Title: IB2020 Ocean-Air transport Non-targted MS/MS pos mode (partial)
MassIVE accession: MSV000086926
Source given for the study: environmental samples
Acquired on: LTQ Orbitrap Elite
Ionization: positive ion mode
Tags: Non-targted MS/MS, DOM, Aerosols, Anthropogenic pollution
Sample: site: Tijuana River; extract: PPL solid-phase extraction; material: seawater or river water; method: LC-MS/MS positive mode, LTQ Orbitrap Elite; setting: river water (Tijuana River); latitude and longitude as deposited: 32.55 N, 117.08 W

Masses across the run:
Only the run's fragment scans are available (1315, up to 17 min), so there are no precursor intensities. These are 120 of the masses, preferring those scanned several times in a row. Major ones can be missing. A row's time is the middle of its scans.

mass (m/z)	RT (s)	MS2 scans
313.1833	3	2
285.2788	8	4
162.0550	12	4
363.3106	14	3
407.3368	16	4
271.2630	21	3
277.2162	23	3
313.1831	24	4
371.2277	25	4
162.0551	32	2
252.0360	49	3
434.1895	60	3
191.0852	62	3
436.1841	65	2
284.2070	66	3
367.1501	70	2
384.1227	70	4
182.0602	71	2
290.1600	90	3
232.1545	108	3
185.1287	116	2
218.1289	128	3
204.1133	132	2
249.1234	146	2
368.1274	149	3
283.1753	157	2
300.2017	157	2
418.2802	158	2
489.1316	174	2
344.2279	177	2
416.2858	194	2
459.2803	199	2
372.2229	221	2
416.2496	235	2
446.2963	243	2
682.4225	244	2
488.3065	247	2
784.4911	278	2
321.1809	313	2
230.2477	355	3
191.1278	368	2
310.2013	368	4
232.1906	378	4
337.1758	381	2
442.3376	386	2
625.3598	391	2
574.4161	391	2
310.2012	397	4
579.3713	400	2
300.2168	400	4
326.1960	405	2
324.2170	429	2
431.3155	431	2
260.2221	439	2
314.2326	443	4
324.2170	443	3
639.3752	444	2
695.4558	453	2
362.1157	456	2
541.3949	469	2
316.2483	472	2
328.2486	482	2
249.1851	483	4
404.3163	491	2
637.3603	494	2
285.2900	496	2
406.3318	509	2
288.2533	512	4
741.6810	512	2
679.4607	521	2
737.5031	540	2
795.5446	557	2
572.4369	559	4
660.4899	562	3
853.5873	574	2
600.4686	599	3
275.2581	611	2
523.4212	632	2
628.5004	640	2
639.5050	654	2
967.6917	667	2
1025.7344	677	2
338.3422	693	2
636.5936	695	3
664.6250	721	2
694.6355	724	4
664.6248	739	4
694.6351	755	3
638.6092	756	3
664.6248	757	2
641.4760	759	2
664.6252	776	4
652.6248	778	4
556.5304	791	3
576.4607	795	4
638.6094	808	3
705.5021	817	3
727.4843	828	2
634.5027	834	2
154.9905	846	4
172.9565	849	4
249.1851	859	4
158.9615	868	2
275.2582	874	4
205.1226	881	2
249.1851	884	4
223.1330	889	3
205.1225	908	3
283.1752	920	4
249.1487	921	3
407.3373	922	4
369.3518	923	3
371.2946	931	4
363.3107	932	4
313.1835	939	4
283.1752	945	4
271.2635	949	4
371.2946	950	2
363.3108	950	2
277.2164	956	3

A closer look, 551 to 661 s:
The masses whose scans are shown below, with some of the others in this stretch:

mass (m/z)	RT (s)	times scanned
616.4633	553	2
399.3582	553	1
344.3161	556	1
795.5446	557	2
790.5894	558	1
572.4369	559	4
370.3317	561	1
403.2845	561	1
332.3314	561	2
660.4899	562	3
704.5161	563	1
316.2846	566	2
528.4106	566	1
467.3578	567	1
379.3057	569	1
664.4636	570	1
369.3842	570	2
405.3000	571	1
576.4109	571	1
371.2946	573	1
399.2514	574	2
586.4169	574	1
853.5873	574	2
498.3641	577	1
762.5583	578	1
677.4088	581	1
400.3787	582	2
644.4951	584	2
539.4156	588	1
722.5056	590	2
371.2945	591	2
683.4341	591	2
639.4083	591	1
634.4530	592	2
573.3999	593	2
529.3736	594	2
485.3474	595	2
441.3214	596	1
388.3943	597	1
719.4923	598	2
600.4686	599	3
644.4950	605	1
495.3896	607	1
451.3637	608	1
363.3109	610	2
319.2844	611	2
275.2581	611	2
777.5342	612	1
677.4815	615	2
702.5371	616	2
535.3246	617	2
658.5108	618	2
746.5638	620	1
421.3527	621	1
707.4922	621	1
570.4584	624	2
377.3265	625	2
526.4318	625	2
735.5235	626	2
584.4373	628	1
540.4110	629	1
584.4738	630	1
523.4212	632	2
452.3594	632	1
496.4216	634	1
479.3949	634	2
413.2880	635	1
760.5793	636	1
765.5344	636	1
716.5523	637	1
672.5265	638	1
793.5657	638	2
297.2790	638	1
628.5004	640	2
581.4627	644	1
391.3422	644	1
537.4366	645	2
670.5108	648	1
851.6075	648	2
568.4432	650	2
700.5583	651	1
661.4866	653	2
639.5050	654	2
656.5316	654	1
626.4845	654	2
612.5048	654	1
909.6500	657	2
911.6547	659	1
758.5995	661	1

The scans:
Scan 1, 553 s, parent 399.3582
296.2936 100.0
Likely formula C23H46N2O3 ([M+H]+, ion C23H47N2O3+). Confidence 0.92. Class: Carboxylic acids and derivatives.
Structure candidates for C23H46N2O3 [M+H]+, most likely first:
pendecamaine, CCCCCCCCCCCCCCCC(=O)NCCC[N+](C)(C)CC(=O)[O-] (44%)
none of these (56%)
Peak formulas, by exact mass:
m/z 296.2936 C19H38NO+

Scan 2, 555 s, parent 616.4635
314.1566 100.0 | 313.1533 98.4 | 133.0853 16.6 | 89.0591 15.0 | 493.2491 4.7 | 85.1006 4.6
[M+NH4]+ of C30H62O11; a weak lead is CCCCCCCCCCOCCOCCOCCOCCOCCOCCOCCOCCOCCOCCO or something close to it. Confidence 0.52. Class: Organooxygen compounds. A better scan would help confirm this.
Structure candidates for C30H62O11 [M+NH4]+, most likely first:
CCCCCCCCCCOCCOCCOCCOCCOCCOCCOCCOCCOCCOCCO (39%)
none of these (61%)
Peak formulas, by exact mass:
m/z 85.1006 C6H13+
m/z 89.0591 C4H9O2+
m/z 133.0853 C6H13O3+

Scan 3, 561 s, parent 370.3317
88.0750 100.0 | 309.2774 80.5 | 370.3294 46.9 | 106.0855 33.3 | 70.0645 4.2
Likely the lipid FA 18:1 amide of diethanolamine (C22H43NO3, [M+H]+). Confidence 0.87.
Peak formulas, by exact mass:
m/z 70.0645 C4H8N+
m/z 88.0750 C4H10NO+
m/z 106.0855 C4H12NO2+
m/z 309.2774 C20H37O2+
m/z 370.3294 C22H44NO3+ (precursor)

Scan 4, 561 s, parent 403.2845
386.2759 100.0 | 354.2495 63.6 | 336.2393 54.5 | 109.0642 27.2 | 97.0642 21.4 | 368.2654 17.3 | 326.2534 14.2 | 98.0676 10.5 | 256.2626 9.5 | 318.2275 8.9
The ion is C25H39O4+. A better scan would help confirm this. Some main peaks are unassigned, so the spectrum may be mixed.

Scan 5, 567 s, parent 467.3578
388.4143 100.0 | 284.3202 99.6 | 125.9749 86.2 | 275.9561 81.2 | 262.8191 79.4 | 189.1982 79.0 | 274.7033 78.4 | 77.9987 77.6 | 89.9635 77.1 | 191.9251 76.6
The ion is C24H51O8+. A better scan would help confirm this.

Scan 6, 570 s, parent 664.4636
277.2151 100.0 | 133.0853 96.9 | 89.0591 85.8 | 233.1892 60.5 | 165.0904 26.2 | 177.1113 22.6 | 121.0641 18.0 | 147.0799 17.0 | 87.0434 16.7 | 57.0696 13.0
Likely formula C34H62O11 ([M+NH4]+, ion C34H66NO11+). Confidence 0.98.
Structure candidates for C34H62O11 [M+NH4]+, most likely first:
Oxtoxynol-10, CC(C)(C)CC(C)(C)c1ccc(OCCOCCOCCOCCOCCOCCOCCOCCOCCOCCO)cc1 (48%)
CCCCCCCCc1ccc(OCCOCCOCCOCCOCCOCCOCCOCCOCCOCCO)cc1 (10%)
none of these (42%)
Peak formulas, by exact mass:
m/z 57.0696 C4H9+
m/z 87.0434 C4H7O2+
m/z 89.0591 C4H9O2+
m/z 121.0641 C8H9O+
m/z 133.0853 C6H13O3+
m/z 147.0799 C10H11O+
m/z 165.0904 C10H13O2+
m/z 177.1113 C8H17O4+
m/z 233.1892 C16H25O+
m/z 277.2151 C18H29O2+

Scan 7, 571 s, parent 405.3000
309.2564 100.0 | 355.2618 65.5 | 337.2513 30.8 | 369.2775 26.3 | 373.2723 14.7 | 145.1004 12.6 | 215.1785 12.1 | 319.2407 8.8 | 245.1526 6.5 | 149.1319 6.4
Neutral formula C25H40O4 ([M+H]+); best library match methyl (3alpha)-3-hydroxy-12-oxocholan-24-oate, SMILES C(CC(=O)OC)C(C)C1CCC2C3CCC4CC(O)CCC4(C)C3CC(=O)C12C. No standard was run, so an isomer is possible.
Peak formulas, by exact mass:
m/z 145.1004 C11H13+
m/z 149.1319 C11H17+
m/z 215.1785 C16H23+
m/z 245.1526 C16H21O2+
m/z 309.2564 C23H33+
m/z 319.2407 C24H31+
m/z 337.2513 C24H33O+
m/z 355.2618 C24H35O2+
m/z 369.2775 C25H37O2+
m/z 373.2723 C24H37O3+

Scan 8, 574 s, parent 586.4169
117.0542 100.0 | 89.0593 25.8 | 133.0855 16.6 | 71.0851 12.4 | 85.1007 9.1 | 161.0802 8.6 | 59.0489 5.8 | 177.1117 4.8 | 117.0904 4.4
Likely formula C28H56O11 ([M+NH4]+, ion C28H60NO11+). Confidence 0.97. Class: Carboxylic acids and derivatives.
Structure candidates for C28H56O11 [M+NH4]+, most likely first:
CCCCCCCCCOCCOCCOCCOCCOCCOCCOCCOCCOCC(=O)OC (in silico) (22%)
none of these (78%)
Peak formulas, by exact mass:
m/z 59.0489 C3H7O+
m/z 71.0851 C5H11+
m/z 85.1007 C6H13+
m/z 89.0593 C4H9O2+
m/z 117.0542 C5H9O3+
m/z 117.0904 C6H13O2+
m/z 133.0855 C6H13O3+
m/z 161.0802 C7H13O4+
m/z 177.1117 C8H17O4+

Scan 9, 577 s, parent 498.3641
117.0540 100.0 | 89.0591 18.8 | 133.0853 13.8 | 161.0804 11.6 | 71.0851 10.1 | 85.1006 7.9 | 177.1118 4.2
Likely formula C24H48O9 ([M+NH4]+, ion C24H52NO9+). Confidence 0.99. Class: Carboxylic acids and derivatives.
Structure candidates for C24H48O9 [M+NH4]+, most likely first:
CCCCCCCCCOCCOCCOCCOCCOCCOCCOCC(=O)OC (in silico) (22%)
none of these (78%)
Peak formulas, by exact mass:
m/z 71.0851 C5H11+
m/z 85.1006 C6H13+
m/z 89.0591 C4H9O2+
m/z 117.0540 C5H9O3+
m/z 133.0853 C6H13O3+
m/z 161.0804 C7H13O4+
m/z 177.1118 C8H17O4+

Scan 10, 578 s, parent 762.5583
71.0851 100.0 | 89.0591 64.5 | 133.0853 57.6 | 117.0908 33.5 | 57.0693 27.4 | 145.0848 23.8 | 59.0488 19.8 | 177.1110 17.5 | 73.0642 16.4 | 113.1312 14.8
Likely formula C37H76O14 ([M+NH4]+, ion C37H80NO14+). Confidence 0.90.
Structure candidates for C37H76O14 [M+NH4]+, most likely first:
CCCCCCCCOCC(C)OCC(C)OCC(C)OCCOCCOCCOCCOCCOCCOCCOCCOCCOCCO (in silico) (19%)
CCCCCCCCCCCOCCOCCOCCOCCOCCOCCOCCOCCOCCOCCOCCOCCOCCO (8%)
none of these (73%)
Peak formulas, by exact mass:
m/z 57.0693 C4H9+
m/z 59.0488 C3H7O+
m/z 71.0851 C5H11+
m/z 73.0642 C4H9O+
m/z 89.0591 C4H9O2+
m/z 113.1312 C8H17+
m/z 117.0908 C6H13O2+
m/z 133.0853 C6H13O3+
m/z 145.0848 C7H13O3+
m/z 177.1110 C8H17O4+

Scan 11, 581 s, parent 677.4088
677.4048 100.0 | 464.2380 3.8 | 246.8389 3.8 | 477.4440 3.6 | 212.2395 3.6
Ion formula probably C32H62NaO13+. Another ion of the same compound would help confirm this.

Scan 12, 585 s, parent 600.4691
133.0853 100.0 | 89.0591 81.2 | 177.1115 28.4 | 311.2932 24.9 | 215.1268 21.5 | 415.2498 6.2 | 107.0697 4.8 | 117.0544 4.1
Likely Polidocanol, CCCCCCCCCCCCOCCOCCOCCOCCOCCOCCOCCOCCOCCO or a close isomer (C30H62O10, [M+NH4]+). Confidence 0.84. Class: Organooxygen compounds.
Peak formulas, by exact mass:
m/z 89.0591 C4H9O2+
m/z 107.0697 C4H11O3+
m/z 117.0544 C5H9O3+
m/z 133.0853 C6H13O3+
m/z 177.1115 C8H17O4+
m/z 215.1268 C11H19O4+
m/z 311.2932 C20H39O2+

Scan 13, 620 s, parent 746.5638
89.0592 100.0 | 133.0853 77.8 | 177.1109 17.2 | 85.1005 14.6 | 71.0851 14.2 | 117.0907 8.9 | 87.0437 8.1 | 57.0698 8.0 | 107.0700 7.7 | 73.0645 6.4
Likely formula C37H76O13 ([M+NH4]+, ion C37H80NO13+). Confidence 0.74.
Structure candidates for C37H76O13 [M+NH4]+, most likely first:
CCCCCCCCCCCCCOCCOCCOCCOCCOCCOCCOCCOCCOCCOCCOCCOCCO (37%)
CC(C)CCCCCCCCCCOCCOCCOCCOCCOCCOCCOCCOCCOCCOCCOCCOCCO (4%)
none of these (59%)
Peak formulas, by exact mass:
m/z 57.0698 C4H9+
m/z 71.0851 C5H11+
m/z 73.0645 C4H9O+
m/z 85.1005 C6H13+
m/z 87.0437 C4H7O2+
m/z 89.0592 C4H9O2+
m/z 107.0700 C4H11O3+
m/z 117.0907 C6H13O2+
m/z 133.0853 C6H13O3+
m/z 177.1109 C8H17O4+

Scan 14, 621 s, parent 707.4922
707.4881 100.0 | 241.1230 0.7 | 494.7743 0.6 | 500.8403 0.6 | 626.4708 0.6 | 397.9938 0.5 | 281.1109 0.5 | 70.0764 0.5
The ion is C35H72NaO12+. Another ion of the same compound would help confirm this.

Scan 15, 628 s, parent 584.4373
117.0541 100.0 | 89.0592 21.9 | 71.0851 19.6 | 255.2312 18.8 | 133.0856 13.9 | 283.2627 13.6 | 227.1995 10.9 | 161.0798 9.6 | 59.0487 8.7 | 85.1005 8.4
[M+NH4]+ of C29H58O10; a weak lead is CCCCCCCCCCCCOCCOCCOCCOCCOCCOCCOCCOCC(=O)OC or something close to it. Confidence 0.57. Class: Carboxylic acids and derivatives.
Peak formulas, by exact mass:
m/z 59.0487 C3H7O+
m/z 71.0851 C5H11+
m/z 85.1005 C6H13+
m/z 89.0592 C4H9O2+
m/z 117.0541 C5H9O3+
m/z 133.0856 C6H13O3+
m/z 161.0798 C7H13O4+
m/z 227.1995 C14H27O2+
m/z 255.2312 C16H31O2+
m/z 283.2627 C18H35O2+

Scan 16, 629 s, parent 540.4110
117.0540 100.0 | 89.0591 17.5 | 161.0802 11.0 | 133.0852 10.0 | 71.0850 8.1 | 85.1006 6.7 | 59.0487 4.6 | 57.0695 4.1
Likely CCCCCCCCCCCCOCCOCCOCCOCCOCCOCCOCC(=O)OC or a close isomer (C27H54O9, [M+NH4]+). Confidence 0.75. Class: Carboxylic acids and derivatives.
Peak formulas, by exact mass:
m/z 57.0695 C4H9+
m/z 59.0487 C3H7O+
m/z 71.0850 C5H11+
m/z 85.1006 C6H13+
m/z 89.0591 C4H9O2+
m/z 117.0540 C5H9O3+
m/z 133.0852 C6H13O3+
m/z 161.0802 C7H13O4+

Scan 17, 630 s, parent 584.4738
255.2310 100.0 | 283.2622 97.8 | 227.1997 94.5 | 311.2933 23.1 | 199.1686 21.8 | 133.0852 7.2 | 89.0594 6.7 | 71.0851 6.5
Ion formula probably C30H66NO9+. Confidence 0.58.
Peak formulas, by exact mass:
m/z 71.0851 C5H11+
m/z 89.0594 C4H9O2+
m/z 133.0852 C6H13O3+
m/z 199.1686 C12H23O2+
m/z 227.1997 C14H27O2+
m/z 255.2310 C16H31O2+
m/z 283.2622 C18H35O2+
m/z 311.2933 C20H39O2+

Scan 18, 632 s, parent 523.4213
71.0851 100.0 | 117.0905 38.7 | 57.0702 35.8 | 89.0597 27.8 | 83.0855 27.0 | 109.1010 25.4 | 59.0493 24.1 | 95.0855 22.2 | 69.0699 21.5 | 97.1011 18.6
Ion formula probably C28H59O8+. Confidence 0.73.
Peak formulas, by exact mass:
m/z 57.0702 C4H9+
m/z 59.0493 C3H7O+
m/z 69.0699 C5H9+
m/z 71.0851 C5H11+
m/z 83.0855 C6H11+
m/z 95.0855 C7H11+
m/z 97.1011 C7H13+
m/z 109.1010 C8H13+
m/z 117.0905 C6H13O2+

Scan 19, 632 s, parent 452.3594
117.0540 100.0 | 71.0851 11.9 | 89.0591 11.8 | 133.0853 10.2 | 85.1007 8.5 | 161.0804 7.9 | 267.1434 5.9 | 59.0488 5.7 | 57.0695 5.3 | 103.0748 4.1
[M+NH4]+ of C23H46O7; a weak lead is CCCCCCCCCCCCOCCOCCOCCOCCOCC(=O)OC or something close to it. Confidence 0.61.
Peak formulas, by exact mass:
m/z 57.0695 C4H9+
m/z 59.0488 C3H7O+
m/z 71.0851 C5H11+
m/z 85.1007 C6H13+
m/z 89.0591 C4H9O2+
m/z 103.0748 C5H11O2+
m/z 117.0540 C5H9O3+
m/z 133.0853 C6H13O3+
m/z 161.0804 C7H13O4+
m/z 267.1434 C11H23O7+

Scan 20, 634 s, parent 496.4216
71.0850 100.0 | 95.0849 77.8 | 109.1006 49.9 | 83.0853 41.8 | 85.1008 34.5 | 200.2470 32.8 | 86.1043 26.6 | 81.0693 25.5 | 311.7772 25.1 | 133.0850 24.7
Likely formula C26H54O7 ([M+NH4]+, ion C26H58NO7+). A better scan would help confirm this. Confidence 0.84.
Structure candidates for C26H54O7 [M+NH4]+, most likely first:
3,6,9,12,15,18-Hexaoxadotriacontan-1-ol, CCCCCCCCCCCCCCOCCOCCOCCOCCOCCOCCO (28%)
CCCCCCCCCCCCC(C)OCCOCCOCCOCCOCCOCCO (in silico) (5%)
none of these (67%)
Peak formulas, by exact mass:
m/z 71.0850 C5H11+
m/z 81.0693 C6H9+
m/z 83.0853 C6H11+
m/z 85.1008 C6H13+
m/z 95.0849 C7H11+
m/z 109.1006 C8H13+

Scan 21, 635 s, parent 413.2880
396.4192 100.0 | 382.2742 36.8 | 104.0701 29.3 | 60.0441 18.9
The ion is C21H42NaO6+. Another ion of the same compound would help confirm this.

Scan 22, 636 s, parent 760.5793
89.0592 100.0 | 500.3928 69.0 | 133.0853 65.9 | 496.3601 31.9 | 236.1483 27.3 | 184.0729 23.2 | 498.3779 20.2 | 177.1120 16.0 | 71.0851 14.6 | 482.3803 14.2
Ion formula probably C38H82NO13+. Confidence 0.75.
Peak formulas, by exact mass:
m/z 71.0851 C5H11+
m/z 89.0592 C4H9O2+
m/z 133.0853 C6H13O3+
m/z 177.1120 C8H17O4+
m/z 236.1483 C10H22NO5+

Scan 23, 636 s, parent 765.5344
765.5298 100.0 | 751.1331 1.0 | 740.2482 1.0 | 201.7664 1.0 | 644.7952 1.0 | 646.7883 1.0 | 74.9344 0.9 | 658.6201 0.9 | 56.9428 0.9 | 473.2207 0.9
Ion formula probably C38H78NaO13+. Another ion of the same compound would help confirm this.

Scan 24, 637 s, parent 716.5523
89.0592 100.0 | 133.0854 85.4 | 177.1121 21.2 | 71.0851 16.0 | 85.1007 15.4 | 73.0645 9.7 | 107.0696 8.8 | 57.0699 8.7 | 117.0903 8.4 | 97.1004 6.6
[M+NH4]+ of C36H74O12; a weak lead is CCCCCCCCCCCCCCOCCOCCOCCOCCOCCOCCOCCOCCOCCOCCOCCO or something close to it. Confidence 0.65. Class: Organooxygen compounds.
Peak formulas, by exact mass:
m/z 57.0699 C4H9+
m/z 71.0851 C5H11+
m/z 73.0645 C4H9O+
m/z 85.1007 C6H13+
m/z 89.0592 C4H9O2+
m/z 97.1004 C7H13+
m/z 107.0696 C4H11O3+
m/z 117.0903 C6H13O2+
m/z 133.0854 C6H13O3+
m/z 177.1121 C8H17O4+

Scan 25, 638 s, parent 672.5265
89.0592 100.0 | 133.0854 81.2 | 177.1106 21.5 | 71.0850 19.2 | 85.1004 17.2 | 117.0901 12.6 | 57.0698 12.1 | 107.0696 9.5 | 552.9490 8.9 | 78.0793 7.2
[M+NH4]+ of C34H70O11; a weak lead is CCCCCCCCCCCCCCOCCOCCOCCOCCOCCOCCOCCOCCOCCOCCO or something close to it. Confidence 0.53. Class: Organooxygen compounds.
Structure candidates for C34H70O11 [M+NH4]+, most likely first:
CCCCCCCCCCCCCCOCCOCCOCCOCCOCCOCCOCCOCCOCCOCCO (43%)
none of these (57%)
Peak formulas, by exact mass:
m/z 57.0698 C4H9+
m/z 71.0850 C5H11+
m/z 85.1004 C6H13+
m/z 89.0592 C4H9O2+
m/z 107.0696 C4H11O3+
m/z 117.0901 C6H13O2+
m/z 133.0854 C6H13O3+
m/z 177.1106 C8H17O4+

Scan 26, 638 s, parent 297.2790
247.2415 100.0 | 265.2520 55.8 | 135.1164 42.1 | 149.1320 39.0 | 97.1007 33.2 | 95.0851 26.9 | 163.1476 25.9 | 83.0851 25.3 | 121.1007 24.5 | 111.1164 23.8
Likely formula C19H36O2 ([M+H]+, ion C19H37O2+). Confidence 0.84. Class: Fatty Acyls.
Peak formulas, by exact mass:
m/z 83.0851 C6H11+
m/z 95.0851 C7H11+
m/z 97.1007 C7H13+
m/z 111.1164 C8H15+
m/z 121.1007 C9H13+
m/z 135.1164 C10H15+
m/z 149.1320 C11H17+
m/z 163.1476 C12H19+
m/z 247.2415 C18H31+
m/z 265.2520 C18H33O+

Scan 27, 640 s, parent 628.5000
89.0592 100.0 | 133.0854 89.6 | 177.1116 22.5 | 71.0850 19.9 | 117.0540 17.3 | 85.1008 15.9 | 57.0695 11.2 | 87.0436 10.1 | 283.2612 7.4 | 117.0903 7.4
Likely formula C32H66O10 ([M+NH4]+, ion C32H70NO10+). Confidence 0.94. Class: Organooxygen compounds.
Peak formulas, by exact mass:
m/z 57.0695 C4H9+
m/z 71.0850 C5H11+
m/z 85.1008 C6H13+
m/z 87.0436 C4H7O2+
m/z 89.0592 C4H9O2+
m/z 117.0540 C5H9O3+
m/z 117.0903 C6H13O2+
m/z 133.0854 C6H13O3+
m/z 177.1116 C8H17O4+
m/z 283.2612 C18H35O2+

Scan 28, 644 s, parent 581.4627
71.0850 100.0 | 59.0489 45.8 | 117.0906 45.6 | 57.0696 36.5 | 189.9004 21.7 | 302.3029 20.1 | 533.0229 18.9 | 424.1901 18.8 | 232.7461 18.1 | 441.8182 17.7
Ion formula probably C31H65O9+. A better scan would help confirm this.

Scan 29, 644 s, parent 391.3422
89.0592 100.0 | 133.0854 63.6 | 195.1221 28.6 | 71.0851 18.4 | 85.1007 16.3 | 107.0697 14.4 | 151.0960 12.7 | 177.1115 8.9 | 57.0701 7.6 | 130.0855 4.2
[M+H]+ of C22H46O5; a weak lead is 2-[2-[2-(2-tetradecoxyethoxy)ethoxy]ethoxy]ethanol, CCCCCCCCCCCCCCOCCOCCOCCOCCO or something close to it. Confidence 0.65. Class: Organooxygen compounds.
Peak formulas, by exact mass:
m/z 57.0701 C4H9+
m/z 71.0851 C5H11+
m/z 85.1007 C6H13+
m/z 107.0697 C4H11O3+
m/z 151.0960 C6H15O4+
m/z 195.1221 C8H19O5+

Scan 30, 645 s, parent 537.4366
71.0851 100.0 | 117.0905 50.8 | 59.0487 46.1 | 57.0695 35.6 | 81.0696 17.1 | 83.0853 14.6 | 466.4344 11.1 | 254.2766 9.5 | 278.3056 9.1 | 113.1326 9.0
Likely formula C29H60O8 ([M+H]+, ion C29H61O8+). Confidence 0.86. Class: Organooxygen compounds.
Structure candidates for C29H60O8 [M+H]+, most likely first:
CCCCCCCCOCC(C)OCC(C)OCC(C)OCC(C)OCC(C)OCC(C)OCC(C)O (in silico) (16%)
none of these (84%)
Peak formulas, by exact mass:
m/z 57.0695 C4H9+
m/z 59.0487 C3H7O+
m/z 71.0851 C5H11+
m/z 81.0696 C6H9+
m/z 83.0853 C6H11+
m/z 113.1326 C8H17+
m/z 117.0905 C6H13O2+

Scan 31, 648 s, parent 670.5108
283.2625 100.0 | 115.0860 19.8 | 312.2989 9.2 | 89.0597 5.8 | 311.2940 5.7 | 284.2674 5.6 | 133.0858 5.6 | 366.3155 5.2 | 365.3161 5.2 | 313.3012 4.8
[M+NH4]+ of C34H68O11; a weak lead is CCCCCCCCCCCCCCCC(=O)OCCOCCOCCOCCOCCOCCOCCOCCOCCO or something close to it. A better scan would help confirm this. Confidence 0.51.
Structure candidates for C34H68O11 [M+NH4]+, most likely first:
CCCCCCCCCCCCCCCC(=O)OCCOCCOCCOCCOCCOCCOCCOCCOCCO (37%)
CCCCCCCCCCCCOCCOCCOCCOCCOCCOCCOCCOCCOCCOC(=O)CCC (10%)
none of these (53%)
Peak formulas, by exact mass:
m/z 89.0597 C4H9O2+
m/z 133.0858 C6H13O3+
m/z 283.2625 C18H35O2+
m/z 311.2940 C20H39O2+

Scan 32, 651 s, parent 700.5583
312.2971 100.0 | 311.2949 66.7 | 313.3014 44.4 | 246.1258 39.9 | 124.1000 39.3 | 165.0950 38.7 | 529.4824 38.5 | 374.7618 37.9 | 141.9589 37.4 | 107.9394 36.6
The ion is C36H78NO11+. A better scan would help confirm this.

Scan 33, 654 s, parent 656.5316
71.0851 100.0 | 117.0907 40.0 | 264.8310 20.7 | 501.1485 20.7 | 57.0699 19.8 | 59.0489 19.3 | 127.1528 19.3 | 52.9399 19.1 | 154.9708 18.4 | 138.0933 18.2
Ion formula probably C34H74NO10+. Some main peaks are unassigned, so the spectrum may be mixed.

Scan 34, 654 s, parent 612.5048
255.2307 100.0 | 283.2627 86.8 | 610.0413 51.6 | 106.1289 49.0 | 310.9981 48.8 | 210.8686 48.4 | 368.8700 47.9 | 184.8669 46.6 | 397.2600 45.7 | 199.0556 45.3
The ion is C32H70NO9+. A better scan would help confirm this.

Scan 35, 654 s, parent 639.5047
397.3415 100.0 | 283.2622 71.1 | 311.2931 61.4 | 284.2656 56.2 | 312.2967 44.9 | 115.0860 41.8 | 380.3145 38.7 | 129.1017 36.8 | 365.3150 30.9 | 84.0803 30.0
Fragments with one fitting formula: 129.1017 C6H13N2O+, 115.0860 C5H11N2O+, 84.0803 C5H10N+. Often a marker: 84.0803 (lysine or pipecolate immonium); isomers are possible. No formula scored well. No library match.

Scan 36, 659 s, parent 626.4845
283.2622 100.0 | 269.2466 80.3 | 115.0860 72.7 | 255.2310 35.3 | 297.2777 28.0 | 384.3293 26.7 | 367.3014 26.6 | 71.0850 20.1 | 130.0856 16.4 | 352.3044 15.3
Likely formula C32H64O10 ([M+NH4]+, ion C32H68NO10+). A better scan would help confirm this. Confidence 0.81.
Peak formulas, by exact mass:
m/z 71.0850 C5H11+
m/z 255.2310 C16H31O2+
m/z 269.2466 C17H33O2+
m/z 283.2622 C18H35O2+
m/z 297.2777 C19H37O2+

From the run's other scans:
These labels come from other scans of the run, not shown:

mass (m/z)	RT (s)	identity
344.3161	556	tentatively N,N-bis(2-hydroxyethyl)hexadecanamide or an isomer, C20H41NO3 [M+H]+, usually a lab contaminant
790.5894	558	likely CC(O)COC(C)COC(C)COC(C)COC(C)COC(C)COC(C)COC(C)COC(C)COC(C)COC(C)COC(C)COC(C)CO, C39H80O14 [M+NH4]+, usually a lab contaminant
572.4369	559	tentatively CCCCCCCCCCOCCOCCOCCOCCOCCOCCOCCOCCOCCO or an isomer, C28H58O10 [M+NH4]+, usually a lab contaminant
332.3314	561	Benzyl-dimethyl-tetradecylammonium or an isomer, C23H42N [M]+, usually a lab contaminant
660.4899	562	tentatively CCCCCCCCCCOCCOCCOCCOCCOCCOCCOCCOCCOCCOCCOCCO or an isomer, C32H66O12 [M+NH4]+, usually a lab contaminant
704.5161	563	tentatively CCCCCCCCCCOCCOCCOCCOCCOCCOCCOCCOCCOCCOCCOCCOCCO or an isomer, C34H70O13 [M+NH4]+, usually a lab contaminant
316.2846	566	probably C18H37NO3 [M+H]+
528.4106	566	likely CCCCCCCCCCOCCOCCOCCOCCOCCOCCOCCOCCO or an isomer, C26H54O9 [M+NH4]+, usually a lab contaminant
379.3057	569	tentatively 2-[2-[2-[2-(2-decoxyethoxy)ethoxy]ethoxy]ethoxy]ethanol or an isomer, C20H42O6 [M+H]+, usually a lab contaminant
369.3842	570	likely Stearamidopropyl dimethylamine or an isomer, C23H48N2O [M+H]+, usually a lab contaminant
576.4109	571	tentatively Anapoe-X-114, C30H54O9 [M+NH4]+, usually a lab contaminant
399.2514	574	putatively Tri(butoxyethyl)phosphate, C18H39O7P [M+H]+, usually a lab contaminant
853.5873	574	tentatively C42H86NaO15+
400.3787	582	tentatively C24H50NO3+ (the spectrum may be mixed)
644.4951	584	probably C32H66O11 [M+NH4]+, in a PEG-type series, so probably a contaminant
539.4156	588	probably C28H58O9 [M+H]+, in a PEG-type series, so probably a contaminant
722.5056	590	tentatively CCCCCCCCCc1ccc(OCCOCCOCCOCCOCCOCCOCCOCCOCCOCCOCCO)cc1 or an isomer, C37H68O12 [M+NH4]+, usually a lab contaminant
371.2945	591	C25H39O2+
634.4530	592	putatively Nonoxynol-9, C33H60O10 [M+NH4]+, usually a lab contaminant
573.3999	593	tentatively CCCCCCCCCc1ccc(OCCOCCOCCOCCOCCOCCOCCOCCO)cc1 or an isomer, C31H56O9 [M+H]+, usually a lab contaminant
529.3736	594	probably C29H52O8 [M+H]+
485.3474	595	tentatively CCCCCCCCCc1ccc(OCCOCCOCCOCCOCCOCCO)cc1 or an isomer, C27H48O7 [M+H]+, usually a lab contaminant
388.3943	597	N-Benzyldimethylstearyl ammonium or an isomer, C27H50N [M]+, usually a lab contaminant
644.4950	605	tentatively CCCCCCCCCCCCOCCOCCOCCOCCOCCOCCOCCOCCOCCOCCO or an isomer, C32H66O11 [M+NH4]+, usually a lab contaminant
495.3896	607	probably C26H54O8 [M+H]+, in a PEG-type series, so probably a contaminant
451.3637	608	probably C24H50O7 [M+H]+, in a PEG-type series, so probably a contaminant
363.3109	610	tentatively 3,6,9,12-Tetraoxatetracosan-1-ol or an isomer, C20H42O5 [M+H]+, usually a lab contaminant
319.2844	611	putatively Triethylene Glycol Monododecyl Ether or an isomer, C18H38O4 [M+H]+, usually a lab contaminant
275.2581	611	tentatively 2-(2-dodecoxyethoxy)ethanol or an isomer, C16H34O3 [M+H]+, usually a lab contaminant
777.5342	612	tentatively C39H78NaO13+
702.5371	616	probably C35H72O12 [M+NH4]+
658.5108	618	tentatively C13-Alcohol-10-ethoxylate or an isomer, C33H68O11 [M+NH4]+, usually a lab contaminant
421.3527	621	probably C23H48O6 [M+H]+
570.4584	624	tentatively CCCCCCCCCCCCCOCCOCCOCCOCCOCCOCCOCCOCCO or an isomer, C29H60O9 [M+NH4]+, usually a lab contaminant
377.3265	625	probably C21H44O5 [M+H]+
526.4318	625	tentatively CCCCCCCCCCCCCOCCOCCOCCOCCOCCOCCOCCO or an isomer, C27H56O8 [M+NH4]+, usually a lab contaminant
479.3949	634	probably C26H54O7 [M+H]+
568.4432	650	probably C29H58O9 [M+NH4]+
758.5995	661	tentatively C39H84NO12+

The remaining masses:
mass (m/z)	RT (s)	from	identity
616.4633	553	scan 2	tentatively CCCCCCCCCCOCCOCCOCCOCCOCCOCCOCCOCCOCCOCCO or an isomer, C30H62O11 [M+NH4]+, usually a lab contaminant
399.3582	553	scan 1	probably C23H46N2O3 [M+H]+
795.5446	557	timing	probably [M+Na]+ of the molecule that gives 790.5894 (C39H80O14), usually a lab contaminant
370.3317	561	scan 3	likely FA 18:1 amide of diethanolamine, C22H43NO3 [M+H]+, usually a lab contaminant
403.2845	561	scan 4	probably C25H39O4+ (the spectrum may be mixed)
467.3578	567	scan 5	probably C24H51O8+
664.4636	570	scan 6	probably C34H62O11 [M+NH4]+
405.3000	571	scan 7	putatively methyl (3alpha)-3-hydroxy-12-oxocholan-24-oate, C25H40O4 [M+H]+
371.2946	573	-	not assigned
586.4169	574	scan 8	probably C28H56O11 [M+NH4]+
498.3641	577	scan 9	probably C24H48O9 [M+NH4]+
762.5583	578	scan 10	probably C37H76O14 [M+NH4]+
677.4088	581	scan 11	tentatively C32H62NaO13+
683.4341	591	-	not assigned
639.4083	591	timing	probably [M+Na]+ of the molecule that gives 634.4530 (putatively Nonoxynol-9), usually a lab contaminant
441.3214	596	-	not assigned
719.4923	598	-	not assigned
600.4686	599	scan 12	likely Polidocanol or an isomer, C30H62O10 [M+NH4]+, usually a lab contaminant
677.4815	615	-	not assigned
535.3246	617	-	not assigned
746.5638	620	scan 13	probably C37H76O13 [M+NH4]+
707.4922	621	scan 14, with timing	probably [M+Na]+ of the molecule that gives 702.5371 (C35H72O12)
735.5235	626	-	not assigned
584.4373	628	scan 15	tentatively CCCCCCCCCCCCOCCOCCOCCOCCOCCOCCOCCOCC(=O)OC or an isomer, C29H58O10 [M+NH4]+, usually a lab contaminant
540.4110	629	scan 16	likely CCCCCCCCCCCCOCCOCCOCCOCCOCCOCCOCC(=O)OC or an isomer, C27H54O9 [M+NH4]+, usually a lab contaminant
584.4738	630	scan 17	tentatively C30H66NO9+
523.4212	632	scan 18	tentatively C28H59O8+
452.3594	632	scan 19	tentatively CCCCCCCCCCCCOCCOCCOCCOCCOCC(=O)OC or an isomer, C23H46O7 [M+NH4]+, usually a lab contaminant
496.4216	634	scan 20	probably C26H54O7 [M+NH4]+
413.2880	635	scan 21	probably C21H42NaO6+
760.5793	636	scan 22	tentatively C38H82NO13+
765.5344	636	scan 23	tentatively C38H78NaO13+
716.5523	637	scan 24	tentatively CCCCCCCCCCCCCCOCCOCCOCCOCCOCCOCCOCCOCCOCCOCCOCCO or an isomer, C36H74O12 [M+NH4]+, usually a lab contaminant
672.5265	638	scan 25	tentatively CCCCCCCCCCCCCCOCCOCCOCCOCCOCCOCCOCCOCCOCCOCCO or an isomer, C34H70O11 [M+NH4]+, usually a lab contaminant
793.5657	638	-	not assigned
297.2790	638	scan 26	probably C19H36O2 [M+H]+
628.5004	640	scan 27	probably C32H66O10 [M+NH4]+
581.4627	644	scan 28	tentatively C31H65O9+
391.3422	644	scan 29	tentatively 2-[2-[2-(2-tetradecoxyethoxy)ethoxy]ethoxy]ethanol or an isomer, C22H46O5 [M+H]+, usually a lab contaminant
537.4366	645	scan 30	probably C29H60O8 [M+H]+
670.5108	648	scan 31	tentatively CCCCCCCCCCCCCCCC(=O)OCCOCCOCCOCCOCCOCCOCCOCCOCCO or an isomer, C34H68O11 [M+NH4]+, usually a lab contaminant
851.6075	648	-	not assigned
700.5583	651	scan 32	probably C36H78NO11+
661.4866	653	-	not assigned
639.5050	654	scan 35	not assigned
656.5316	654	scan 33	tentatively C34H74NO10+ (the spectrum may be mixed)
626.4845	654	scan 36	probably C32H64O10 [M+NH4]+
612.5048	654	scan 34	probably C32H70NO9+
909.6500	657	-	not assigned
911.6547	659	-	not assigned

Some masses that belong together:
- At 558 s, 2 masses probably come from one molecule, likely CC(O)COC(C)COC(C)COC(C)COC(C)COC(C)COC(C)COC(C)COC(C)COC(C)COC(C)COC(C)COC(C)CO (C39H80O14), usually a lab contaminant: 790.5894 [M+NH4]+ and 795.5446 [M+Na]+.
- At 592 s, 2 masses probably come from one molecule, putatively Nonoxynol-9 (C33H60O10), usually a lab contaminant: 634.4530 [M+NH4]+ and 639.4083 [M+Na]+.
- At 616 s, 2 masses probably come from one molecule, C35H72O12: 702.5371 [M+NH4]+ and 707.4922 [M+Na]+.